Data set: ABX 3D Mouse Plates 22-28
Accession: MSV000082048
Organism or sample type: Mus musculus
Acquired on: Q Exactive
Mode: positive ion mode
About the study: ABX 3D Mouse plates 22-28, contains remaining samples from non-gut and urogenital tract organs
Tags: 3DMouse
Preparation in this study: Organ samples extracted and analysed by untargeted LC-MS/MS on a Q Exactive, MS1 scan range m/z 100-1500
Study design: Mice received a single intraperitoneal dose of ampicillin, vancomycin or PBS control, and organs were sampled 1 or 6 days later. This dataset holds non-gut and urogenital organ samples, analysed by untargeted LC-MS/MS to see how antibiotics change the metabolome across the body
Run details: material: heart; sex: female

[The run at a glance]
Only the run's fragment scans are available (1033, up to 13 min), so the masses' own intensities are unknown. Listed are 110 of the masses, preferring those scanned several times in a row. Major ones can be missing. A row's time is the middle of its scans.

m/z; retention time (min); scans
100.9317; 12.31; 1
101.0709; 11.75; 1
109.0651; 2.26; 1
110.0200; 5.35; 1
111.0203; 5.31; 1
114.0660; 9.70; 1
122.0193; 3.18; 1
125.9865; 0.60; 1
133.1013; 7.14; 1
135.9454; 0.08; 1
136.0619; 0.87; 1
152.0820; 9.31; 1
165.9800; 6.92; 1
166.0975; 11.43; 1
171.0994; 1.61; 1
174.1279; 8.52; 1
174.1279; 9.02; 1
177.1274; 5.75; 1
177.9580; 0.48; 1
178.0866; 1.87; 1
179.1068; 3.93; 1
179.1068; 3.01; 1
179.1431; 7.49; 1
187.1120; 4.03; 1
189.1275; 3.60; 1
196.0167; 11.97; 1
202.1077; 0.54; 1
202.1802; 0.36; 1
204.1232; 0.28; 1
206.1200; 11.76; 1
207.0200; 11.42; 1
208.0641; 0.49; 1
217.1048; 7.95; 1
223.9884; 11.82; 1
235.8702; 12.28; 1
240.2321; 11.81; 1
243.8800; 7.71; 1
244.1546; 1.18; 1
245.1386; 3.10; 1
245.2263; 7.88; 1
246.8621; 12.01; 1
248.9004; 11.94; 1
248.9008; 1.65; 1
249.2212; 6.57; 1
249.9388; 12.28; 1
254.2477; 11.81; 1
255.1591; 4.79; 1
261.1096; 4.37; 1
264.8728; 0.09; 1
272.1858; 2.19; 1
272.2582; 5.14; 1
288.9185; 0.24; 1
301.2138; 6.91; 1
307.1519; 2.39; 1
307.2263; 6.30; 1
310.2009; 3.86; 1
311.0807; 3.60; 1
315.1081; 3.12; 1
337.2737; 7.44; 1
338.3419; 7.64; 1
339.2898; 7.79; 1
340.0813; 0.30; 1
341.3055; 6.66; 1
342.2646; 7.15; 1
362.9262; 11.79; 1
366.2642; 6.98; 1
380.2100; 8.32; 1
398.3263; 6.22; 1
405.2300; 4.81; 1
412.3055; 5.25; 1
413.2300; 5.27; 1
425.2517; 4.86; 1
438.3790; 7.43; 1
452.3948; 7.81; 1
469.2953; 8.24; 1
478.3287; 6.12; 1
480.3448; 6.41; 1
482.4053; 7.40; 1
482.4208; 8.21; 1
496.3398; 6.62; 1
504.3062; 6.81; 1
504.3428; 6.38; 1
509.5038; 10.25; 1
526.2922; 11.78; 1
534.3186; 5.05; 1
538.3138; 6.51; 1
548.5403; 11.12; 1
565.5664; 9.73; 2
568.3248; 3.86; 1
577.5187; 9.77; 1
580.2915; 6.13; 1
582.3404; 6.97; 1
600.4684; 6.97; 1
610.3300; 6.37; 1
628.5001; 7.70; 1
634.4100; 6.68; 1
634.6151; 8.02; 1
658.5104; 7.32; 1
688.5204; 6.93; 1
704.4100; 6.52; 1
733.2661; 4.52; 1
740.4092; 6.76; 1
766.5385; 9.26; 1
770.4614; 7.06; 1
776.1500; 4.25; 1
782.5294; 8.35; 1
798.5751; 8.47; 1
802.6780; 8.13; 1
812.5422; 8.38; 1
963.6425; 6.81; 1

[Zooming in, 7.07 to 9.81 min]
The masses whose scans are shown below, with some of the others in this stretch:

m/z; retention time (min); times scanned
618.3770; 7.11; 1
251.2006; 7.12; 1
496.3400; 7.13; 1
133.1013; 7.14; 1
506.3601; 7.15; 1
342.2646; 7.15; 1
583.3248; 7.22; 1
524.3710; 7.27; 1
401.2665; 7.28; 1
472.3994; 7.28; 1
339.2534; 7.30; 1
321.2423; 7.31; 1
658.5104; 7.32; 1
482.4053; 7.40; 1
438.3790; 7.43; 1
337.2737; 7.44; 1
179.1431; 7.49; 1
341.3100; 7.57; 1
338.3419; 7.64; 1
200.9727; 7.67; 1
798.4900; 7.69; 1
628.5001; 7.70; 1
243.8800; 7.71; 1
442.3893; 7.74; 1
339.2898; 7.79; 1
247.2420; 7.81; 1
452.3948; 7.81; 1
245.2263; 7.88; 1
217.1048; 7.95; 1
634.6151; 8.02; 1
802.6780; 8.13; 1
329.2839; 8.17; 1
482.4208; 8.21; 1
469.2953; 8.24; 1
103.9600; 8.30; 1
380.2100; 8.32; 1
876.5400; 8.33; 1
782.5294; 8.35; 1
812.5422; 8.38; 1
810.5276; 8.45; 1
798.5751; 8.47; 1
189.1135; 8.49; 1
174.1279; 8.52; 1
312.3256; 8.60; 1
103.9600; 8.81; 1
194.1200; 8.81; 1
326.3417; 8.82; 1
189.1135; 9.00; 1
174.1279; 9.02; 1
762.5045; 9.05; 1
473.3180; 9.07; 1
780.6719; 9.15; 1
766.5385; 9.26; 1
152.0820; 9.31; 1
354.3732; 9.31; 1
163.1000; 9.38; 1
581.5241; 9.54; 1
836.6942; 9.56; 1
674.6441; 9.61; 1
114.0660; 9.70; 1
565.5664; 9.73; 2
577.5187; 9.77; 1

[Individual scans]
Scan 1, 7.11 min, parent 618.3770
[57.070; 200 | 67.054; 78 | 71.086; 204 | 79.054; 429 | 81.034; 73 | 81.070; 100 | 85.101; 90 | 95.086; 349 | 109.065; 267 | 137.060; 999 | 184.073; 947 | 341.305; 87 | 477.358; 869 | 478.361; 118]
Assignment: Composition C31H57NO9P+; not identified further. Confidence 0.91. Class: Glycerophospholipids.
Peaks:
477.358 C29H49O5+
341.305 C21H41O3+
184.073 C5H15NO4P+
137.060 C8H9O2+
109.065 C7H9O+
95.086 C7H11+
85.101 C6H13+
81.070 C6H9+
81.034 C5H5O+
79.054 C6H7+
71.086 C5H11+
67.054 C5H7+
57.070 C4H9+

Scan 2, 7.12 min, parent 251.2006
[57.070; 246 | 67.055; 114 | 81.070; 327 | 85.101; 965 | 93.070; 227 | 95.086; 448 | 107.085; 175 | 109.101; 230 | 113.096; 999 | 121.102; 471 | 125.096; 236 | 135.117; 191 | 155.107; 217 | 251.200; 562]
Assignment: Composition C16H27O2+; not identified further. Confidence 1.00.
Peaks:
251.200 C16H27O2+ precursor
155.107 C9H15O2+ (loss of C7H12)
135.117 C10H15+
125.096 C8H13O+
121.102 C9H13+
113.096 C7H13O+
109.101 C8H13+
107.085 C8H11+
95.086 C7H11+
93.070 C7H9+
85.101 C6H13+
81.070 C6H9+
67.055 C5H7+
57.070 C4H9+

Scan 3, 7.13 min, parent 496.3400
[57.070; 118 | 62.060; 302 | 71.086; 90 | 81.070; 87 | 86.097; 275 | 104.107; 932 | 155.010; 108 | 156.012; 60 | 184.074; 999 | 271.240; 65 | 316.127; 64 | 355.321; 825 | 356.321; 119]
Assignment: Composition C24H51NO7P+; not identified further. Confidence 1.00. Class: Glycerophospholipids.
Peaks:
355.321 C22H43O3+
184.074 C5H15NO4P+
155.010 C3H8O5P+
104.107 C5H14NO+
86.097 C5H12N+
81.070 C6H9+
71.086 C5H11+
62.060 C2H8NO+
57.070 C4H9+

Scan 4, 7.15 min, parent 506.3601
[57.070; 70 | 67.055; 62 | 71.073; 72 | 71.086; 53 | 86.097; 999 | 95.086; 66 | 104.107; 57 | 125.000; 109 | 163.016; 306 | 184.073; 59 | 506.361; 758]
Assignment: Composition C26H53NO6P+; not identified further. Confidence 1.00. Class: Glycerophospholipids.
Peaks:
506.361 C26H53NO6P+ precursor
184.073 C5H15NO4P+
163.016 C5H8O4P+
125.000 C2H6O4P+
104.107 C5H14NO+
95.086 C7H11+
86.097 C5H12N+
71.086 C5H11+
67.055 C5H7+
57.070 C4H9+

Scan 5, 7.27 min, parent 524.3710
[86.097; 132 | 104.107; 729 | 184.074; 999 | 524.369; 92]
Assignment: LPC 18:0, C26H54NO7P, [M+H]+; lysophosphatidylcholine by its class-specific fragments.
Peaks:
524.369 C26H55NO7P+ precursor
184.074 C5H15NO4P+
104.107 C5H14NO+
86.097 C5H12N+

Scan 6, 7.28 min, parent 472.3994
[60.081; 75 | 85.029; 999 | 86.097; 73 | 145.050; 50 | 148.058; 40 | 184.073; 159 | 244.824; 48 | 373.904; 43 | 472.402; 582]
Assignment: [M+H]+ of CAR 20:0;O, C27H53NO5 (rule-based lipid annotation).
Peaks:
472.402 C27H54NO5+ precursor
145.050 C6H9O4+
86.097 C5H12N+
85.029 C4H5O2+
60.081 C3H10N+

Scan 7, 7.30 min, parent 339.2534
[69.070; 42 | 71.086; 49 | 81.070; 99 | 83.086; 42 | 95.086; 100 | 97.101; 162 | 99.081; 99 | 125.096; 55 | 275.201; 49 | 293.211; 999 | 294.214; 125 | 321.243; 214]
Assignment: Composition C20H35O4+; not identified further. Confidence 1.00. Class: Fatty Acyls.
Peaks:
321.243 C20H33O3+ (loss of H2O)
293.211 C18H29O3+ (loss of C2H6O)
275.201 C18H27O2+
125.096 C8H13O+
99.081 C6H11O+
97.101 C7H13+
95.086 C7H11+
83.086 C6H11+
81.070 C6H9+
71.086 C5H11+
69.070 C5H9+

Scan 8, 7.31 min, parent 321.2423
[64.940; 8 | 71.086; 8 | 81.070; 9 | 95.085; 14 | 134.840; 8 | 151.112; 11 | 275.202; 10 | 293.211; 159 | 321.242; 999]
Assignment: Ion formula probably C20H33O3+. Confidence 0.77.
Peaks:
321.242 C20H33O3+ precursor
293.211 C18H29O3+ (loss of C2H4)
275.202 C18H27O2+ (loss of C2H6O)
151.112 C10H15O+
95.085 C7H11+
81.070 C6H9+
71.086 C5H11+

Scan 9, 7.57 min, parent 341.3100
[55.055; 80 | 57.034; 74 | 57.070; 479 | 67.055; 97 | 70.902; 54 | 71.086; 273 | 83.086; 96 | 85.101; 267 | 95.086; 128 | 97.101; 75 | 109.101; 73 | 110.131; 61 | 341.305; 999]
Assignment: Low-mass fragments fit 109.101 C8H13+, 97.101 C7H13+, 95.086 C7H11+, 85.101 C6H13+, 83.086 C6H11+, 71.086 C5H11+, 57.070 C4H9+, 57.034 C3H5O+, 55.055 C4H7+.

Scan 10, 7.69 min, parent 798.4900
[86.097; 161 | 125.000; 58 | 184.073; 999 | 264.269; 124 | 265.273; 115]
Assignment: Ion formula probably C42H73NO11P+. Confidence 0.70. Class: Glycerophospholipids.
Peaks:
264.269 C18H34N+
184.073 C5H15NO4P+
125.000 C2H6O4P+
86.097 C5H12N+

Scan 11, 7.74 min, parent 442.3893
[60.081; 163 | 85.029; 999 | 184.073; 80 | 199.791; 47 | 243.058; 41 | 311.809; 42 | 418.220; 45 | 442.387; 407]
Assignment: Probably CAR 19:0, C26H51NO4, as [M+H]+. Confidence 0.88.
Peaks:
442.387 C26H52NO4+ precursor
85.029 C4H5O2+
60.081 C3H10N+

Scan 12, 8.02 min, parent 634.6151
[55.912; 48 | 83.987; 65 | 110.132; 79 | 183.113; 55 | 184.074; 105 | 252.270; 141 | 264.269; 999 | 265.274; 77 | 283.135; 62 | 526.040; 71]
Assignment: Ranked ion formulas (unconfirmed): C41H80NO3+ 0.38.

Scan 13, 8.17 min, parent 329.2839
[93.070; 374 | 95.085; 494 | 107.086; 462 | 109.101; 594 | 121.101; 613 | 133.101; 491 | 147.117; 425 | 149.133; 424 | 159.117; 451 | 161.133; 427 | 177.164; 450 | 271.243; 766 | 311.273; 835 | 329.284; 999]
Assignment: Composition C23H37O+; not identified further. Confidence 0.99.
Peaks:
329.284 C23H37O+ precursor
311.273 C23H35+ (loss of H2O)
271.243 C20H31+ (loss of C3H6O)
177.164 C13H21+
161.133 C12H17+
159.117 C12H15+
149.133 C11H17+
147.117 C11H15+
133.101 C10H13+
121.101 C9H13+
109.101 C8H13+
107.086 C8H11+
95.085 C7H11+
93.070 C7H9+

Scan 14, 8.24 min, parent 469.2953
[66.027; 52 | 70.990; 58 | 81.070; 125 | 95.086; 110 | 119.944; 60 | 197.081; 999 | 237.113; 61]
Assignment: Ion formula probably C29H41O5+. Confidence 0.50.
Peaks:
237.113 C13H17O4+
197.081 C10H13O4+
95.086 C7H11+
81.070 C6H9+

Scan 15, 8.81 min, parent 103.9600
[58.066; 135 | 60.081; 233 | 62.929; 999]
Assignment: Likely inorganic or metal-containing ion. A better scan would help confirm this. Confidence 0.78.

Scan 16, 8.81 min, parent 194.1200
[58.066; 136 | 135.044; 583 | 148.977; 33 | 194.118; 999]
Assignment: Likely formula C11H15NO2 ([M+H]+, ion C11H16NO2+). Confidence 0.87.
Structure candidates for C11H15NO2 [M+H]+, most likely first:
35% Butyl 4-aminobenzoate, CCCCOC(=O)c1ccc(N)cc1
4% pentyl pyridine-4-carboxylate, CCCCCOC(=O)c1ccncc1
61% none of these
Peaks:
194.118 C11H16NO2+ precursor
135.044 C8H7O2+ (loss of C3H9N)
58.066 C3H8N+

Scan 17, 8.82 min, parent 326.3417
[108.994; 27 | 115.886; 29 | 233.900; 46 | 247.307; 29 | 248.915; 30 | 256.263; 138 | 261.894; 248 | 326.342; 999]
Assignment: Ion formula probably C21H44NO+. A better scan would help confirm this.

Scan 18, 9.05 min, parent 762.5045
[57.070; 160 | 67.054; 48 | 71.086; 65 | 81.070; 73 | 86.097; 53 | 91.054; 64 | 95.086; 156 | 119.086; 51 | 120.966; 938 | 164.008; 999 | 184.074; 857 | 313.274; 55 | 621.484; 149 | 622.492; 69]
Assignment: Composition C41H74NNaO8P+; not identified further. Confidence 0.96. Class: Glycerophospholipids.
Peaks:
622.492 C35H70NNaO4P+
621.484 C39H66NaO4+
313.274 C19H37O3+
164.008 C2H8NNaO4P+
119.086 C9H11+
95.086 C7H11+
91.054 C7H7+
86.097 C5H12N+
81.070 C6H9+
71.086 C5H11+
67.054 C5H7+
57.070 C4H9+

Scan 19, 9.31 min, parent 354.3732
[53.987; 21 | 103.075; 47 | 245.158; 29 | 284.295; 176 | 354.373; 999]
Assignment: Composition C23H48NO+; not identified further. Confidence 0.94.
Structure candidates for C23H47NO [M+H]+, most likely first:
14% N-pentan-3-yloctadecanamide, CCCCCCCCCCCCCCCCCC(=O)NC(CC)CC
5% N-(3-methylbutan-2-yl)octadecanamide, CCCCCCCCCCCCCCCCCC(=O)NC(C)C(C)C
4% amylamine-C18:0, CCCCCCCCCCCCCCCCCC(=O)NCCCCC
4% 16-methyl-N-pentan-3-ylheptadecanamide, CCC(CC)NC(=O)CCCCCCCCCCCCCCC(C)C
73% none of these
Peaks:
354.373 C23H48NO+ precursor
284.295 C18H38NO+ (loss of C5H10)

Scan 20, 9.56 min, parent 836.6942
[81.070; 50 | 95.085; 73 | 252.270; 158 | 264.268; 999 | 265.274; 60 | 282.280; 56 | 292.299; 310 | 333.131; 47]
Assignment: [M+H]+ of HexCer 44:3;O2, C50H93NO8 (rule-based lipid annotation). Sum composition; the individual chains are not resolved.
Peaks:
292.299 C20H38N+
282.280 C18H36NO+
264.268 C18H34N+
252.270 C17H34N+
95.085 C7H11+
81.070 C6H9+

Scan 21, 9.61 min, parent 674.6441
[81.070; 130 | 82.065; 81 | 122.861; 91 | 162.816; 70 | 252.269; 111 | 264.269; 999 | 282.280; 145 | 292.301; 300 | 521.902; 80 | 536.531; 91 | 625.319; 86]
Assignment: [M+H]+ of Cer 18:1;O2/26:2, C44H83NO3 (rule-based lipid annotation).
Peaks:
292.301 C20H38N+
282.280 C18H36NO+
264.269 C18H34N+
252.269 C17H34N+
82.065 C5H8N+
81.070 C6H9+

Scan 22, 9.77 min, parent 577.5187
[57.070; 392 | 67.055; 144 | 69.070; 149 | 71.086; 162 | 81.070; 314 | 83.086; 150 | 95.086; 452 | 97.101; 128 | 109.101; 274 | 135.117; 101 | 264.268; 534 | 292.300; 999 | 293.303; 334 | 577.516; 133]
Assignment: Ion formula probably C37H69O4+. Confidence 0.77.
Peaks:
577.516 C37H69O4+ precursor
135.117 C10H15+
109.101 C8H13+
97.101 C7H13+
95.086 C7H11+
83.086 C6H11+
81.070 C6H9+
71.086 C5H11+
69.070 C5H9+
67.055 C5H7+
57.070 C4H9+

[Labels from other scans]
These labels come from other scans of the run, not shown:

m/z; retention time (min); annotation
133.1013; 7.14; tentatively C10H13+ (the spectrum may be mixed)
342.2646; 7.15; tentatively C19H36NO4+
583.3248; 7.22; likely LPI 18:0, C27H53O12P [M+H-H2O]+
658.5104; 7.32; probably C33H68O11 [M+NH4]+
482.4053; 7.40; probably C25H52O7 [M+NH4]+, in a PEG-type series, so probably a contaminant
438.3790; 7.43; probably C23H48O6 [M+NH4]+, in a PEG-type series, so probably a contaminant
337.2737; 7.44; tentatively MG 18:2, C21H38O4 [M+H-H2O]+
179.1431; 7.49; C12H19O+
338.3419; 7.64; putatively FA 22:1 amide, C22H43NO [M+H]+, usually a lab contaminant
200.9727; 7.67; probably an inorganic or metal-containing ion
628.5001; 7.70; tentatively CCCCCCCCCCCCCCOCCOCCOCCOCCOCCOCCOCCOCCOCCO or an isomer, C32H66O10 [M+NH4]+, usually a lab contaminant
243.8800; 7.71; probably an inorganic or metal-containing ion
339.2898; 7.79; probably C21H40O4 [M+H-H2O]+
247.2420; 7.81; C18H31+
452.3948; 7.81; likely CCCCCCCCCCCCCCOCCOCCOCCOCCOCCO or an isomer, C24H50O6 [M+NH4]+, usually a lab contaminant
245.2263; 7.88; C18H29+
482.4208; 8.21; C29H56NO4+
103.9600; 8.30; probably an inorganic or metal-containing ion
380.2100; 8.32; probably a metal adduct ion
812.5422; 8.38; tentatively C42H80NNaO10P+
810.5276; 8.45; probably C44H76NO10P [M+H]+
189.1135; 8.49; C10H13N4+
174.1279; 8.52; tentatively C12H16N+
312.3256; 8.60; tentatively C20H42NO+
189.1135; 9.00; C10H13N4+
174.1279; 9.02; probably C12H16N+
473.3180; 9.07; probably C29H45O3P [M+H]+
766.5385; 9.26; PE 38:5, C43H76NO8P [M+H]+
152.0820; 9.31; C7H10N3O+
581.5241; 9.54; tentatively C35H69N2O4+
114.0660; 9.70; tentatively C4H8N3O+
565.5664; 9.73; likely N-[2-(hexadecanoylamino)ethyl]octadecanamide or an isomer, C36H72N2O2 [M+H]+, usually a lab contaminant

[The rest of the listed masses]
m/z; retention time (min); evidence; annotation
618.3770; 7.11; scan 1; C31H57NO9P+
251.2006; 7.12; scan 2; C16H27O2+
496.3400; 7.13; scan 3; C24H51NO7P+
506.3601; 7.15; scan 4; C26H53NO6P+
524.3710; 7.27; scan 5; LPC 18:0, C26H54NO7P [M+H]+
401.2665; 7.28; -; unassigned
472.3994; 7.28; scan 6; CAR 20:0;O, C27H53NO5 [M+H]+
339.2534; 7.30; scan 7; C20H35O4+
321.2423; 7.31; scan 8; tentatively C20H33O3+
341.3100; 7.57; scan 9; unassigned
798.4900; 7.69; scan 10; tentatively C42H73NO11P+
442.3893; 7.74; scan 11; likely CAR 19:0, C26H51NO4 [M+H]+
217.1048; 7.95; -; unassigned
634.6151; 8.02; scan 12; unassigned
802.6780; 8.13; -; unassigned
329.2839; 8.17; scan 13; C23H37O+
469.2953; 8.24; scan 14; tentatively C29H41O5+
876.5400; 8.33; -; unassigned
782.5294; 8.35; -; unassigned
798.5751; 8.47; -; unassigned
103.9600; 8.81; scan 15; probably an inorganic or metal-containing ion
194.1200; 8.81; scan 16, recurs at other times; probably C11H15NO2 [M+H]+ (perhaps background, or a peak's tail)
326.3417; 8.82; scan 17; tentatively C21H44NO+
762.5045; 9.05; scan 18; C41H74NNaO8P+
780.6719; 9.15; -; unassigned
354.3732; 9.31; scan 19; C23H48NO+
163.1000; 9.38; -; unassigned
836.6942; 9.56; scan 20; HexCer 44:3;O2, C50H93NO8 [M+H]+
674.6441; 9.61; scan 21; Cer 18:1;O2/26:2, C44H83NO3 [M+H]+
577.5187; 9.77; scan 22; tentatively C37H69O4+